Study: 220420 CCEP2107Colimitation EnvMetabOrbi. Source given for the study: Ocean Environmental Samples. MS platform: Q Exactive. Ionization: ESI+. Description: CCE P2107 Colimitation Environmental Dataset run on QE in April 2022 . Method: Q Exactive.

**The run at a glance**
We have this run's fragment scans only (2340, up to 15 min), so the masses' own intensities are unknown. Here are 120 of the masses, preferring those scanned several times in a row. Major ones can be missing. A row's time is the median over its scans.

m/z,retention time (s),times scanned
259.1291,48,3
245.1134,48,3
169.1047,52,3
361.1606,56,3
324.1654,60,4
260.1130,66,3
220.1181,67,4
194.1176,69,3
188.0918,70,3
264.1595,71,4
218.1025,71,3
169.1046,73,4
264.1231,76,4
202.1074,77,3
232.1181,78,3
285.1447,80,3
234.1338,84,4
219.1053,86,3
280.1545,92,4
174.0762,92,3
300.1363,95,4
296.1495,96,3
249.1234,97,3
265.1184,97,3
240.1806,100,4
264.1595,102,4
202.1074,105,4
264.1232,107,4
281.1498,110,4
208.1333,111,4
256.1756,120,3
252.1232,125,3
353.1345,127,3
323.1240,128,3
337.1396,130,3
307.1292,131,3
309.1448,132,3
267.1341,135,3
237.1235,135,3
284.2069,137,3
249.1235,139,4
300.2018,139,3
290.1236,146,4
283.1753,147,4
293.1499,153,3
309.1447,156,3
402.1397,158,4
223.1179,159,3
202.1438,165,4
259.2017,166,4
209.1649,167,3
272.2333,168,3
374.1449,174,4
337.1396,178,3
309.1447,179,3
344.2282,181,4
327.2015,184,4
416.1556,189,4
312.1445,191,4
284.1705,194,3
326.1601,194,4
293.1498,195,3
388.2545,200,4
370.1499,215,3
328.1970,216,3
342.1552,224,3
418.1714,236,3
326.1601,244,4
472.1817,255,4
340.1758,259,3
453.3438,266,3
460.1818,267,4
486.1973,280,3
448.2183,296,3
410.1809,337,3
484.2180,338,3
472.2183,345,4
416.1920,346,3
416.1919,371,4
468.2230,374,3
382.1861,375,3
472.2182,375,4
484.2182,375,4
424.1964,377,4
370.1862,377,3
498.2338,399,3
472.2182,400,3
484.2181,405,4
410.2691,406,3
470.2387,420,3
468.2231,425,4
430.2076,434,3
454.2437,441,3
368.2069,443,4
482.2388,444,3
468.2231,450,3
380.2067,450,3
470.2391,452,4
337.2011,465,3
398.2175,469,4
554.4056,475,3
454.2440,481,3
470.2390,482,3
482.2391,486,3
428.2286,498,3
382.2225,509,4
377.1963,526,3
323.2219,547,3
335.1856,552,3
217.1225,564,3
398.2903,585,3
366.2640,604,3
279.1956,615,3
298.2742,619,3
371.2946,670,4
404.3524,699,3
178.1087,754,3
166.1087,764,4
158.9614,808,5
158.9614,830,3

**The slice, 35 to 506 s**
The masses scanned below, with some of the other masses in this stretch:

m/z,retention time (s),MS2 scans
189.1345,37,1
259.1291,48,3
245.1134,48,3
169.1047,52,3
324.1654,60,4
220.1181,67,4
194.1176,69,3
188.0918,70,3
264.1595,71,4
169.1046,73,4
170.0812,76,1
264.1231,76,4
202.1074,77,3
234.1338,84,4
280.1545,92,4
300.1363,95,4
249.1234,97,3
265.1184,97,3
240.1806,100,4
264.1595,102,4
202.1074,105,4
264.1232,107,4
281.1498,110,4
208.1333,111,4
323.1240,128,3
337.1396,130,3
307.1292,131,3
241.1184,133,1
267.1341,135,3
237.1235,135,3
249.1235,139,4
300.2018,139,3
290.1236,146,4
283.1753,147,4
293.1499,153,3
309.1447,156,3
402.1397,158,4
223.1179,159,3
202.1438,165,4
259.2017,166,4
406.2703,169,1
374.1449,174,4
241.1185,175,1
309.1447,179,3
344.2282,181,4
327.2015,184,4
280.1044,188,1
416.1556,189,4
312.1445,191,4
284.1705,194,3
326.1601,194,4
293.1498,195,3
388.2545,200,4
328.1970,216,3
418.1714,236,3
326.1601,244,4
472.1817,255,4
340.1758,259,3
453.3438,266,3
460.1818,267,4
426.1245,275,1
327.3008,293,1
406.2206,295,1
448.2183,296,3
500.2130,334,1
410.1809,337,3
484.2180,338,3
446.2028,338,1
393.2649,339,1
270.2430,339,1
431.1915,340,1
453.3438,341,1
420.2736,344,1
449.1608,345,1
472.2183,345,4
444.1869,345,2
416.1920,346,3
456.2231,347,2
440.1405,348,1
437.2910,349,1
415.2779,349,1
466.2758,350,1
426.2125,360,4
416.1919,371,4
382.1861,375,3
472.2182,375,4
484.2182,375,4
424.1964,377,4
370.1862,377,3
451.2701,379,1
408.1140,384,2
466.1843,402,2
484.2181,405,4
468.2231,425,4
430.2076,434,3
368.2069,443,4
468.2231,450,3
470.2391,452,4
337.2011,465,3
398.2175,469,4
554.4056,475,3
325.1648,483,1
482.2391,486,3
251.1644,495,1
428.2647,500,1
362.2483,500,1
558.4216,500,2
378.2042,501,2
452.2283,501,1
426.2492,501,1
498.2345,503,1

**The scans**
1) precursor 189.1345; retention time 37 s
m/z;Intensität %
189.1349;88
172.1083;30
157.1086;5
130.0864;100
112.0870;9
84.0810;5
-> Likely formula C7H16N4O2 ([M+H]+, ion C7H17N4O2+). Confidence 0.97. Class: Carboxylic acids and derivatives.
Possible structures for C7H16N4O2 [M+H]+ (probability):
Arginine methyl ester, COC(=O)C(N)CCCN=C(N)N 0.29
not listed 0.71
Assigned peaks:
189.1349 = precursor
172.1083 = C7H14N3O2+ (NH3 lost)
157.1086 = C6H13N4O+ (CH4O lost)
130.0864 = C6H12NO2+ (CH5N3 lost)
112.0870 = C5H10N3+ (C2H7NO2 lost)
84.0810 = C5H10N+

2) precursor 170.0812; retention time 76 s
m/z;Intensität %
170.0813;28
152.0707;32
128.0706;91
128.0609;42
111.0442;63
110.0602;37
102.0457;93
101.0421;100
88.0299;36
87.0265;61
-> The ion is C8H12NO3+. May be an in-source fragment.

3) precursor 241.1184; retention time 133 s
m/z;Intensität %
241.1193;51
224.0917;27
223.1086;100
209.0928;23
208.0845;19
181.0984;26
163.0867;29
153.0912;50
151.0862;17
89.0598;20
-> Likely formula C11H16N2O4 ([M+H]+, ion C11H17N2O4+). Confidence 0.85.
Assigned peaks:
241.1193 = precursor
224.0917 = C11H14NO4+ (NH3 lost)
223.1086 = C11H15N2O3+ (H2O lost)
209.0928 = C10H13N2O3+ (CH4O lost)
208.0845 = C10H12N2O3+•
163.0867 = C9H11N2O+ (C2H6O3 lost)
153.0912 = C9H13O2+ (C2H4N2O2 lost)
151.0862 = C8H11N2O+ (C3H6O3 lost)
89.0598 = C4H9O2+

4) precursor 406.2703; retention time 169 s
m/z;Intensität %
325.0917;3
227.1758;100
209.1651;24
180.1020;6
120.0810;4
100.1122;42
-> Likely formula C22H35N3O4 ([M+H]+, ion C22H36N3O4+). Confidence 0.95. Class: Carboxylic acids and derivatives.
Assigned peaks:
227.1758 = C12H23N2O2+
209.1651 = C12H21N2O+
180.1020 = C10H14NO2+
120.0810 = C8H10N+
100.1122 = C6H14N+

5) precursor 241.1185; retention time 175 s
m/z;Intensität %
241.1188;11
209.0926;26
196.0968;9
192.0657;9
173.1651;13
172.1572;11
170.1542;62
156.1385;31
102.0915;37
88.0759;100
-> The ion is C11H17N2O4+. Confidence 0.90.
Assigned peaks:
241.1188 = precursor
209.0926 = C10H13N2O3+ (CH4O lost)
196.0968 = C10H14NO3+ (CH3NO lost)
192.0657 = C10H10NO3+
102.0915 = C5H12NO+
88.0759 = C4H10NO+

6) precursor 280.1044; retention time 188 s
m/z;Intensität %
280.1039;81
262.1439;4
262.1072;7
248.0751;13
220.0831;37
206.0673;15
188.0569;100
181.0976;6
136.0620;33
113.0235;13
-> Likely formula C11H13N5O4 ([M+H]+, ion C11H14N5O4+). Confidence 0.97. Class: Carboxylic acids and derivatives.
Possible structures for C11H13N5O4 [M+H]+ (probability):
COC(=O)CC(Nc1ncnc2nc[nH]c12)C(=O)OC (in silico) 0.17
not listed 0.83
Assigned peaks:
280.1039 = precursor
220.0831 = C9H10N5O2+ (C2H4O2 lost)
206.0673 = C8H8N5O2+ (C3H6O2 lost)
188.0569 = C8H6N5O+ (C3H8O3 lost)
181.0976 = C9H13N2O2+ (C2HN3O2 lost)
136.0620 = C5H6N5+
113.0235 = C5H5O3+

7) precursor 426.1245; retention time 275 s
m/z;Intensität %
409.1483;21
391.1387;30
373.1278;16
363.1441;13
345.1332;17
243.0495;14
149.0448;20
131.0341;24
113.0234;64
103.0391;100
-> By mass alone: 149.0448 C5H9O5+, 131.0341 C5H7O4+, 113.0234 C5H5O3+, 103.0391 C4H7O3+.

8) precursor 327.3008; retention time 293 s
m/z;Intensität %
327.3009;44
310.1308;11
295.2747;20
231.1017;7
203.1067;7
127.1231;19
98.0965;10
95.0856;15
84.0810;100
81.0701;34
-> Likely formula C19H38N2O2 ([M+H]+, ion C19H39N2O2+). Confidence 0.93.
Assigned peaks:
327.3009 = precursor
295.2747 = C18H35N2O+ (CH4O lost)
127.1231 = C7H15N2+
98.0965 = C6H12N+
95.0856 = C7H11+
84.0810 = C5H10N+
81.0701 = C6H9+

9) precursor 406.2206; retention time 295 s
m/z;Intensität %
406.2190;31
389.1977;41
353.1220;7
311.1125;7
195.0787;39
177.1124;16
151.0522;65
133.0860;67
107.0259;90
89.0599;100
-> Likely formula C16H33ClO8 ([M+NH4]+, ion C16H37ClNO8+). Confidence 0.97. Class: Organooxygen compounds.
Possible structures for C16H33ClO8 [M+NH4]+ (probability):
OCCOCCOCCOCCOCCOCCOCCOCCCl 0.47
not listed 0.53
Assigned peaks:
406.2190 = precursor
195.0787 = C8H16ClO3+
177.1124 = C8H17O4+
151.0522 = C6H12ClO2+
133.0860 = C6H13O3+
107.0259 = C4H8ClO+
89.0599 = C4H9O2+

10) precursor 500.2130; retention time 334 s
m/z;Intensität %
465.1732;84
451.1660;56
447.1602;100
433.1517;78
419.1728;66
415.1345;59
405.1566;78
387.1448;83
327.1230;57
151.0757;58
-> The ion is C23H34NO11+.

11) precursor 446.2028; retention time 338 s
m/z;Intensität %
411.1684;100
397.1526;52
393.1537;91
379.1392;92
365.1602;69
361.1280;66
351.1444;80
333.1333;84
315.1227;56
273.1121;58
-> Likely formula C20H28O10 ([M+NH4]+, ion C20H32NO10+). Confidence 0.96.
Assigned peaks:
393.1537 = C20H25O8+ (2 H2O + NH3 lost)
379.1392 = C19H23O8+
365.1602 = C19H25O7+
361.1280 = C19H21O7+
351.1444 = C18H23O7+
333.1333 = C18H21O6+
315.1227 = C18H19O5+

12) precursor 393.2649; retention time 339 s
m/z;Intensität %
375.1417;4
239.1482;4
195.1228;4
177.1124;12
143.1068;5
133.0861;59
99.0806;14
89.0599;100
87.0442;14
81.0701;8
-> Formula candidates: C23H37O5+ 0.19. By mass alone: 143.1068 C8H15O2+, 133.0861 C6H13O3+, 99.0806 C6H11O+, 89.0599 C4H9O2+, 87.0442 C4H7O2+, 81.0701 C6H9+.

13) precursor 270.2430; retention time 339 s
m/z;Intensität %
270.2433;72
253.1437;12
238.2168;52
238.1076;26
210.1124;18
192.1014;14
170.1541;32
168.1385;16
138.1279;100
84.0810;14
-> Likely formula C16H31NO2 ([M+H]+, ion C16H32NO2+). Confidence 0.83.
Assigned peaks:
270.2433 = precursor
238.2168 = C15H28NO+ (CH4O lost)
170.1541 = C10H20NO+
168.1385 = C10H18NO+
138.1279 = C9H16N+
84.0810 = C5H10N+

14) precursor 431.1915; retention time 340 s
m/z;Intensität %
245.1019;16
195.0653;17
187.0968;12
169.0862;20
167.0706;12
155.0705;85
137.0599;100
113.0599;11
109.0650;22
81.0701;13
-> Likely formula C20H30O10 ([M+H]+, ion C20H31O10+). Confidence 0.85.
Assigned peaks:
245.1019 = C11H17O6+
195.0653 = C10H11O4+
187.0968 = C9H15O4+
169.0862 = C9H13O3+
167.0706 = C9H11O3+
155.0705 = C8H11O3+
137.0599 = C8H9O2+
113.0599 = C6H9O2+
109.0650 = C7H9O+
81.0701 = C6H9+

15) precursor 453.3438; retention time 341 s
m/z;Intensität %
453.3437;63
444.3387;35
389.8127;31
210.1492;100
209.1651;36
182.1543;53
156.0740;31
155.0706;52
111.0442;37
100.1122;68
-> Tentative composition C24H45N4O4+. Confidence 0.74.
Assigned peaks:
453.3437 = precursor
210.1492 = C12H20NO2+
209.1651 = C12H21N2O+
182.1543 = C11H20NO+
155.0706 = C8H11O3+
111.0442 = C6H7O2+
100.1122 = C6H14N+

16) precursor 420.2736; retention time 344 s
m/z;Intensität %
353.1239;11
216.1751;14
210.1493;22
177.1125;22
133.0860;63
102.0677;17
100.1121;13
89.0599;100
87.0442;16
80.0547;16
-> Formula candidates: C24H38NO5+ 0.18. By mass alone: 133.0860 C6H13O3+, 100.1121 C6H14N+, 89.0599 C4H9O2+, 87.0442 C4H7O2+.

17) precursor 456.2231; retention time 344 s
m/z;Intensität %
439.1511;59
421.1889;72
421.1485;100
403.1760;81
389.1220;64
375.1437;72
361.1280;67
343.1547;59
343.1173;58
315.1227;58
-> Likely formula C22H30O9 ([M+NH4]+, ion C22H34NO9+).

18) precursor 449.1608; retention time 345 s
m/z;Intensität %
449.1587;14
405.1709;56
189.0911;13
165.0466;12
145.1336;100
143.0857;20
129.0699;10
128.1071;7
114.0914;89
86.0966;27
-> Tentative composition C20H31Cl2N2O5+. Confidence 0.64.
Assigned peaks:
449.1587 = precursor
405.1709 = C19H31Cl2N2O3+ (CO2 lost)
189.0911 = C12H13O2+
165.0466 = C10H10Cl+
145.1336 = C7H17N2O+
143.0857 = C11H11+
129.0699 = C10H9+
128.1071 = C7H14NO+
114.0914 = C6H12NO+
86.0966 = C5H12N+

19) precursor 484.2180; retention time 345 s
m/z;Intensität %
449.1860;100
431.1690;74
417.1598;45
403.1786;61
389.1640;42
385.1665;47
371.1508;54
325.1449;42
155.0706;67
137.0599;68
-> The ion is C23H34NO10+.

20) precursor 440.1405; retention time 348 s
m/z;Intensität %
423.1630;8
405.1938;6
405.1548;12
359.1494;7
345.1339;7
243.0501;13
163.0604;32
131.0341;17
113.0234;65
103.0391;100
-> Likely formula C16H22O13 ([M+NH4]+, ion C16H26NO13+). Confidence 0.89.
Assigned peaks:
243.0501 = C10H11O7+
163.0604 = C6H11O5+
131.0341 = C5H7O4+
113.0234 = C5H5O3+
103.0391 = C4H7O3+

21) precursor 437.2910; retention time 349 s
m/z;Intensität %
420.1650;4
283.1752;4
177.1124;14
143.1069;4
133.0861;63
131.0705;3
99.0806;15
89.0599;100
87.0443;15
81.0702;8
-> Formula candidates: C25H41O6+ 0.31. By mass alone: 133.0861 C6H13O3+, 99.0806 C6H11O+, 89.0599 C4H9O2+, 87.0443 C4H7O2+, 81.0702 C6H9+.

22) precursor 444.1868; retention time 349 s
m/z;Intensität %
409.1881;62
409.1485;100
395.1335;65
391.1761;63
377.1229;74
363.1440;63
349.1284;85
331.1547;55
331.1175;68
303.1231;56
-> Likely formula C20H26O10 ([M+NH4]+, ion C20H30NO10+). Confidence 0.97.
Assigned peaks:
395.1335 = C19H23O9+
377.1229 = C19H21O8+
363.1440 = C19H23O7+
349.1284 = C18H21O7+
331.1547 = C19H23O5+
331.1175 = C18H19O6+
303.1231 = C17H19O5+

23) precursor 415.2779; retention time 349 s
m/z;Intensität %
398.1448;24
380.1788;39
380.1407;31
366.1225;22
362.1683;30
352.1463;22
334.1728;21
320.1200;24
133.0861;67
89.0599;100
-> By mass alone: 133.0861 C6H13O3+, 89.0599 C4H9O2+.

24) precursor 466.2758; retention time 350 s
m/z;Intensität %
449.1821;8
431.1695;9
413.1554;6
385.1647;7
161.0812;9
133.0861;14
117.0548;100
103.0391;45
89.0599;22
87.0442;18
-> By mass alone: 161.0812 C7H13O4+, 133.0861 C6H13O3+, 117.0548 C5H9O3+, 103.0391 C4H7O3+, 89.0599 C4H9O2+, 87.0442 C4H7O2+.

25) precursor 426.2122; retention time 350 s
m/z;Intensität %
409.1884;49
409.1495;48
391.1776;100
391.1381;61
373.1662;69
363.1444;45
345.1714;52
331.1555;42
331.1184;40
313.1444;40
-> The ion is C21H32NO8+.

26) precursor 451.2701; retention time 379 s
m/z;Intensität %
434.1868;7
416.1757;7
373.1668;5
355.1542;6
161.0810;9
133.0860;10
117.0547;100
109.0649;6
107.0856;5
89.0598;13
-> Formula candidates: C25H39O7+ 0.20. By mass alone: 161.0810 C7H13O4+, 133.0860 C6H13O3+, 117.0547 C5H9O3+, 109.0649 C7H9O+, 107.0856 C8H11+, 89.0598 C4H9O2+.

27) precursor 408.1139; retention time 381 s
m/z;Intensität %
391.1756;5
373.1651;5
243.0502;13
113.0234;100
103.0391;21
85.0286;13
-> Likely formula C15H18O12 ([M+NH4]+, ion C15H22NO12+). Confidence 0.98.
Assigned peaks:
243.0502 = C10H11O7+
113.0234 = C5H5O3+
103.0391 = C4H7O3+
85.0286 = C4H5O2+

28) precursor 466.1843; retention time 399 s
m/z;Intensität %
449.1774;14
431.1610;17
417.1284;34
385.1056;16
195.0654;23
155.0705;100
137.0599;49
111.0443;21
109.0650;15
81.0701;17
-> Tentative composition C20H33ClNO9+. Confidence 0.80.
Assigned peaks:
385.1056 = C18H22ClO7+
195.0654 = C10H11O4+
155.0705 = C8H11O3+
137.0599 = C8H9O2+
111.0443 = C6H7O2+
109.0650 = C7H9O+
81.0701 = C6H9+

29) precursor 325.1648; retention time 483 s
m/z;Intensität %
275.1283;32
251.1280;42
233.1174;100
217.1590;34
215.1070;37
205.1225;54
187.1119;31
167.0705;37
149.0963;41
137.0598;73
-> Likely formula C17H24O6 ([M+H]+, ion C17H25O6+). Confidence 0.83.
Assigned peaks:
275.1283 = C16H19O4+
251.1280 = C14H19O4+ (C3H6O2 lost)
233.1174 = C14H17O3+ (C3H8O3 lost)
217.1590 = C15H21O+
215.1070 = C14H15O2+
205.1225 = C13H17O2+
187.1119 = C13H15O+
167.0705 = C9H11O3+
149.0963 = C10H13O+
137.0598 = C8H9O2+

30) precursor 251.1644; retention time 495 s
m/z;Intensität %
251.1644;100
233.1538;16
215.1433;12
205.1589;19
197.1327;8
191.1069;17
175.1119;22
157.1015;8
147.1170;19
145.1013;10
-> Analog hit: parthenolide | C=C1C(=O)OC2C1CCC(C)=CCCC1(C)OC21 | [M+H]+ | delta +2.0157 | +H2. 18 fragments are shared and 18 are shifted. So [M+H]+ of C15H22O3. Most simply two more hydrogens (a reduced form), position undetermined. The scaffold is a hypothesis.
Assigned peaks:
251.1644 = precursor
233.1538 = C15H21O2+ (H2O lost)
215.1433 = C15H19O+ (2 H2O lost)
205.1589 = C14H21O+ (CH2O2 lost)
197.1327 = C15H17+ (3 H2O lost)
191.1069 = C12H15O2+ (C3H8O lost)
175.1119 = C12H15O+ (C3H8O2 lost)
157.1015 = C12H13+
147.1170 = C11H15+
145.1013 = C11H13+

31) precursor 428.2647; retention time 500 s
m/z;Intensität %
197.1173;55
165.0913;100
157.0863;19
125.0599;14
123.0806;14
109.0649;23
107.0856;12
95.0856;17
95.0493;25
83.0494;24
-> Likely formula C22H37NO7 ([M+H]+, ion C22H38NO7+). Confidence 0.89.
Assigned peaks:
197.1173 = C11H17O3+
165.0913 = C10H13O2+
157.0863 = C8H13O3+
125.0599 = C7H9O2+
123.0806 = C8H11O+
109.0649 = C7H9O+
107.0856 = C8H11+
95.0856 = C7H11+
95.0493 = C6H7O+
83.0494 = C5H7O+

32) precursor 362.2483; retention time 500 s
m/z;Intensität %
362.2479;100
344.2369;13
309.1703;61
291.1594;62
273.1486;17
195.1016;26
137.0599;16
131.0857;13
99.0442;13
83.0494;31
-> Mass differences fit H2O to 344.2369. By mass alone: 137.0599 C8H9O2+, 131.0857 C10H11+, 99.0442 C5H7O2+, 83.0494 C5H7O+.

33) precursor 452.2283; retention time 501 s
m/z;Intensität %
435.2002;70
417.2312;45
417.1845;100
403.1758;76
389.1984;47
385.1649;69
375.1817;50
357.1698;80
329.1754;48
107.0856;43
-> The ion is C23H34NO8+. Confidence 1.00.
Assigned peaks:
403.1758 = C22H27O7+
385.1649 = C22H25O6+
375.1817 = C21H27O6+ (C2H7NO2 lost)
357.1698 = C21H25O5+
329.1754 = C20H25O4+
107.0856 = C8H11+

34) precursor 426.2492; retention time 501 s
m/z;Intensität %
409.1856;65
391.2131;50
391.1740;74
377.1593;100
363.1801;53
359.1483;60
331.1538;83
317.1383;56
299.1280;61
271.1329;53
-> Likely formula C22H32O7 ([M+NH4]+, ion C22H36NO7+).

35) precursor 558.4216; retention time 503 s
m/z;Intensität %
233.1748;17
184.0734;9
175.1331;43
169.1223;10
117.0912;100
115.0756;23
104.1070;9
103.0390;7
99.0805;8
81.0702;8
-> [M+NH4]+ of C27H56O10; probably PPG (9), CC(O)COC(C)COC(C)COC(C)COC(C)COC(C)COC(C)COC(C)COC(C)CO or a near isomer. Confidence 0.77. Class: Organooxygen compounds.
Possible structures for C27H56O10 [M+NH4]+ (probability):
PPG (9), CC(O)COC(C)COC(C)COC(C)COC(C)COC(C)COC(C)COC(C)COC(C)CO 0.34
not listed 0.66
Assigned peaks:
233.1748 = C12H25O4+
175.1331 = C9H19O3+
169.1223 = C10H17O2+
117.0912 = C6H13O2+
115.0756 = C6H11O2+
103.0390 = C4H7O3+
99.0805 = C6H11O+
81.0702 = C6H9+

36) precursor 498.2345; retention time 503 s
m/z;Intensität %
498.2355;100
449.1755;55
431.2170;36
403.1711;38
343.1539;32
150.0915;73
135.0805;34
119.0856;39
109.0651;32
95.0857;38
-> Tentative composition C24H36NO10+. This scan alone may not settle the call. Confidence 0.80.
Assigned peaks:
498.2355 = precursor
150.0915 = C9H12NO+
135.0805 = C9H11O+
119.0856 = C9H11+
109.0651 = C7H9O+
95.0857 = C7H11+

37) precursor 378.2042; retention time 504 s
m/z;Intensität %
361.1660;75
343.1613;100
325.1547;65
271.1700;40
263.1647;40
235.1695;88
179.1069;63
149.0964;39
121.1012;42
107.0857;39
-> Tentative composition C18H33ClNO5+. Confidence 0.76.
Assigned peaks:
263.1647 = C16H23O3+
235.1695 = C15H23O2+
179.1069 = C11H15O2+
149.0964 = C10H13O+
121.1012 = C9H13+
107.0857 = C8H11+

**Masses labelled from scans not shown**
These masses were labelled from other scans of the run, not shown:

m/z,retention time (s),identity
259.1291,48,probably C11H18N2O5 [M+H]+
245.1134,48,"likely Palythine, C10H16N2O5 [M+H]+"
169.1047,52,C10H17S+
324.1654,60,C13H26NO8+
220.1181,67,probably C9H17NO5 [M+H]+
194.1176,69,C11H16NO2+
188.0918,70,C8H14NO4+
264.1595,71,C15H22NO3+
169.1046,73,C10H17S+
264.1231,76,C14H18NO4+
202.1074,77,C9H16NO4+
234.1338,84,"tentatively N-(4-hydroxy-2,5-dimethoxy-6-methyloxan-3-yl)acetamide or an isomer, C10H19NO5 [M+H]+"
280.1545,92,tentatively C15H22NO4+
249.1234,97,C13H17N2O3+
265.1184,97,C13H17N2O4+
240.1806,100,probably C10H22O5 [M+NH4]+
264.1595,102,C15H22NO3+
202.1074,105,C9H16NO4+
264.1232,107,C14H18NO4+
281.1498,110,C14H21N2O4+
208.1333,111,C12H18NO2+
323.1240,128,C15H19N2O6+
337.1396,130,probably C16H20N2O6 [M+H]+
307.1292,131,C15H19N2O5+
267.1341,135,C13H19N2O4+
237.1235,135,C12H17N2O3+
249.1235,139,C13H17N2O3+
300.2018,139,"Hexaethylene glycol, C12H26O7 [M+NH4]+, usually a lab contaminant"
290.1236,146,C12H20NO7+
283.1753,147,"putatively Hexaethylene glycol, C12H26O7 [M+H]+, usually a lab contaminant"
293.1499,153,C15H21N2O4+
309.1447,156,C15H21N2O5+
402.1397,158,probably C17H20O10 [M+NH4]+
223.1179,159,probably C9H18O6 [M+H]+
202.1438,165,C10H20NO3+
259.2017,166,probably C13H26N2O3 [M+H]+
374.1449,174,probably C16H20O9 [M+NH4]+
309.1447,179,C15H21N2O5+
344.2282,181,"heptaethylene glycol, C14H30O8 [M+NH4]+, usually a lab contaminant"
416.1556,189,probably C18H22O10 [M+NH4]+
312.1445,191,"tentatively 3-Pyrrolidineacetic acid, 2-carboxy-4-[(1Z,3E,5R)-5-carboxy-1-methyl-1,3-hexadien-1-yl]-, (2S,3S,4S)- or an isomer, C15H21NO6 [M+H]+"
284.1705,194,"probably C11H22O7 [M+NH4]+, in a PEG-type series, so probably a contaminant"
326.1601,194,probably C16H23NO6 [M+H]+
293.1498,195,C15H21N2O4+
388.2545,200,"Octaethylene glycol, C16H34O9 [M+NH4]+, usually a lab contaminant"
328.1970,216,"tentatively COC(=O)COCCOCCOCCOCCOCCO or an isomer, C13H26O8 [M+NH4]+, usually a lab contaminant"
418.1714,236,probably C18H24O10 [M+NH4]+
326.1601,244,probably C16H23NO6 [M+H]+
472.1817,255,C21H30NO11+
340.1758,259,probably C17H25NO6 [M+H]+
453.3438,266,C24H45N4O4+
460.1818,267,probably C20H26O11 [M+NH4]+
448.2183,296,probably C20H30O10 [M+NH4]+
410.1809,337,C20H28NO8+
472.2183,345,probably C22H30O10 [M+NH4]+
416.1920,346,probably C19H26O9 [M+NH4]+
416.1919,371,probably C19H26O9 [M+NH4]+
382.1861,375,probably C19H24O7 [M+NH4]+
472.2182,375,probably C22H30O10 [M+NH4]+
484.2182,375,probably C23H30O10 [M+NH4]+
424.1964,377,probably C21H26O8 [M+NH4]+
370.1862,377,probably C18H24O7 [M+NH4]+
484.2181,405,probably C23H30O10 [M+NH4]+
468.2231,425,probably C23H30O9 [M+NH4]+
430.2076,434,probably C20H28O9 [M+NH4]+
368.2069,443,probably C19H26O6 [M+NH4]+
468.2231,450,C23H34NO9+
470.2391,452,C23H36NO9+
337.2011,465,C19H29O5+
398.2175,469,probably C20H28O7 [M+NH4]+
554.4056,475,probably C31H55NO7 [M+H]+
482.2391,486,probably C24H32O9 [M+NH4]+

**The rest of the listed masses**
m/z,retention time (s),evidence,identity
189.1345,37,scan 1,probably C7H16N4O2 [M+H]+
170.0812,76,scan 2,probably C8H12NO3+
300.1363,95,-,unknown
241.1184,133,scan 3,probably C11H16N2O4 [M+H]+
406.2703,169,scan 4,probably C22H35N3O4 [M+H]+
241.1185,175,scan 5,C11H17N2O4+
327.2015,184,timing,"probably [M+H]+ of the molecule that gives 344.2282 (heptaethylene glycol), usually a lab contaminant"
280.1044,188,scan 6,probably C11H13N5O4 [M+H]+
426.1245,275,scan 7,unknown
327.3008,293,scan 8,probably C19H38N2O2 [M+H]+
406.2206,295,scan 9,probably C16H33ClO8 [M+NH4]+
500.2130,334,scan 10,probably C23H34NO11+
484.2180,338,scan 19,probably C23H34NO10+
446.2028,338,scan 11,probably C20H28O10 [M+NH4]+
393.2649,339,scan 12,unknown
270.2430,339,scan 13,probably C16H31NO2 [M+H]+
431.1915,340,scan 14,probably C20H30O10 [M+H]+
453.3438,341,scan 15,tentatively C24H45N4O4+
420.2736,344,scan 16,unknown
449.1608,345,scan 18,tentatively C20H31Cl2N2O5+
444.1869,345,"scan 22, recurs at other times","probably C20H26O10 [M+NH4]+ (perhaps background, or a peak's tail)"
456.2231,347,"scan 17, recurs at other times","probably C22H30O9 [M+NH4]+ (perhaps background, or a peak's tail)"
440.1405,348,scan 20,probably C16H22O13 [M+NH4]+
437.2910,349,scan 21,unknown
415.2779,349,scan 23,unknown
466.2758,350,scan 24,unknown
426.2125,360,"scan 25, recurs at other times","probably C21H32NO8+ (perhaps background, or a peak's tail)"
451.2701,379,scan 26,unknown
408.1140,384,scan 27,probably C15H18O12 [M+NH4]+
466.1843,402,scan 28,tentatively C20H33ClNO9+
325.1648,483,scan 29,probably C17H24O6 [M+H]+
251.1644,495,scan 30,probably C15H22O3 [M+H]+
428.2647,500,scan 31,probably C22H37NO7 [M+H]+
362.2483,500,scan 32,unknown
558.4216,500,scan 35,"likely PPG (9) or an isomer, C27H56O10 [M+NH4]+, usually a lab contaminant"
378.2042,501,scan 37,tentatively C18H33ClNO5+
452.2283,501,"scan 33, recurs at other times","C23H34NO8+ (perhaps background, or a peak's tail)"
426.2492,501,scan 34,probably C22H32O7 [M+NH4]+
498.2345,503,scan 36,tentatively C24H36NO10+

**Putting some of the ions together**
- At 181 s, 2 masses probably come from one molecule, heptaethylene glycol (C14H30O8), usually a lab contaminant: 344.2282 [M+NH4]+ and 327.2015 [M+H]+.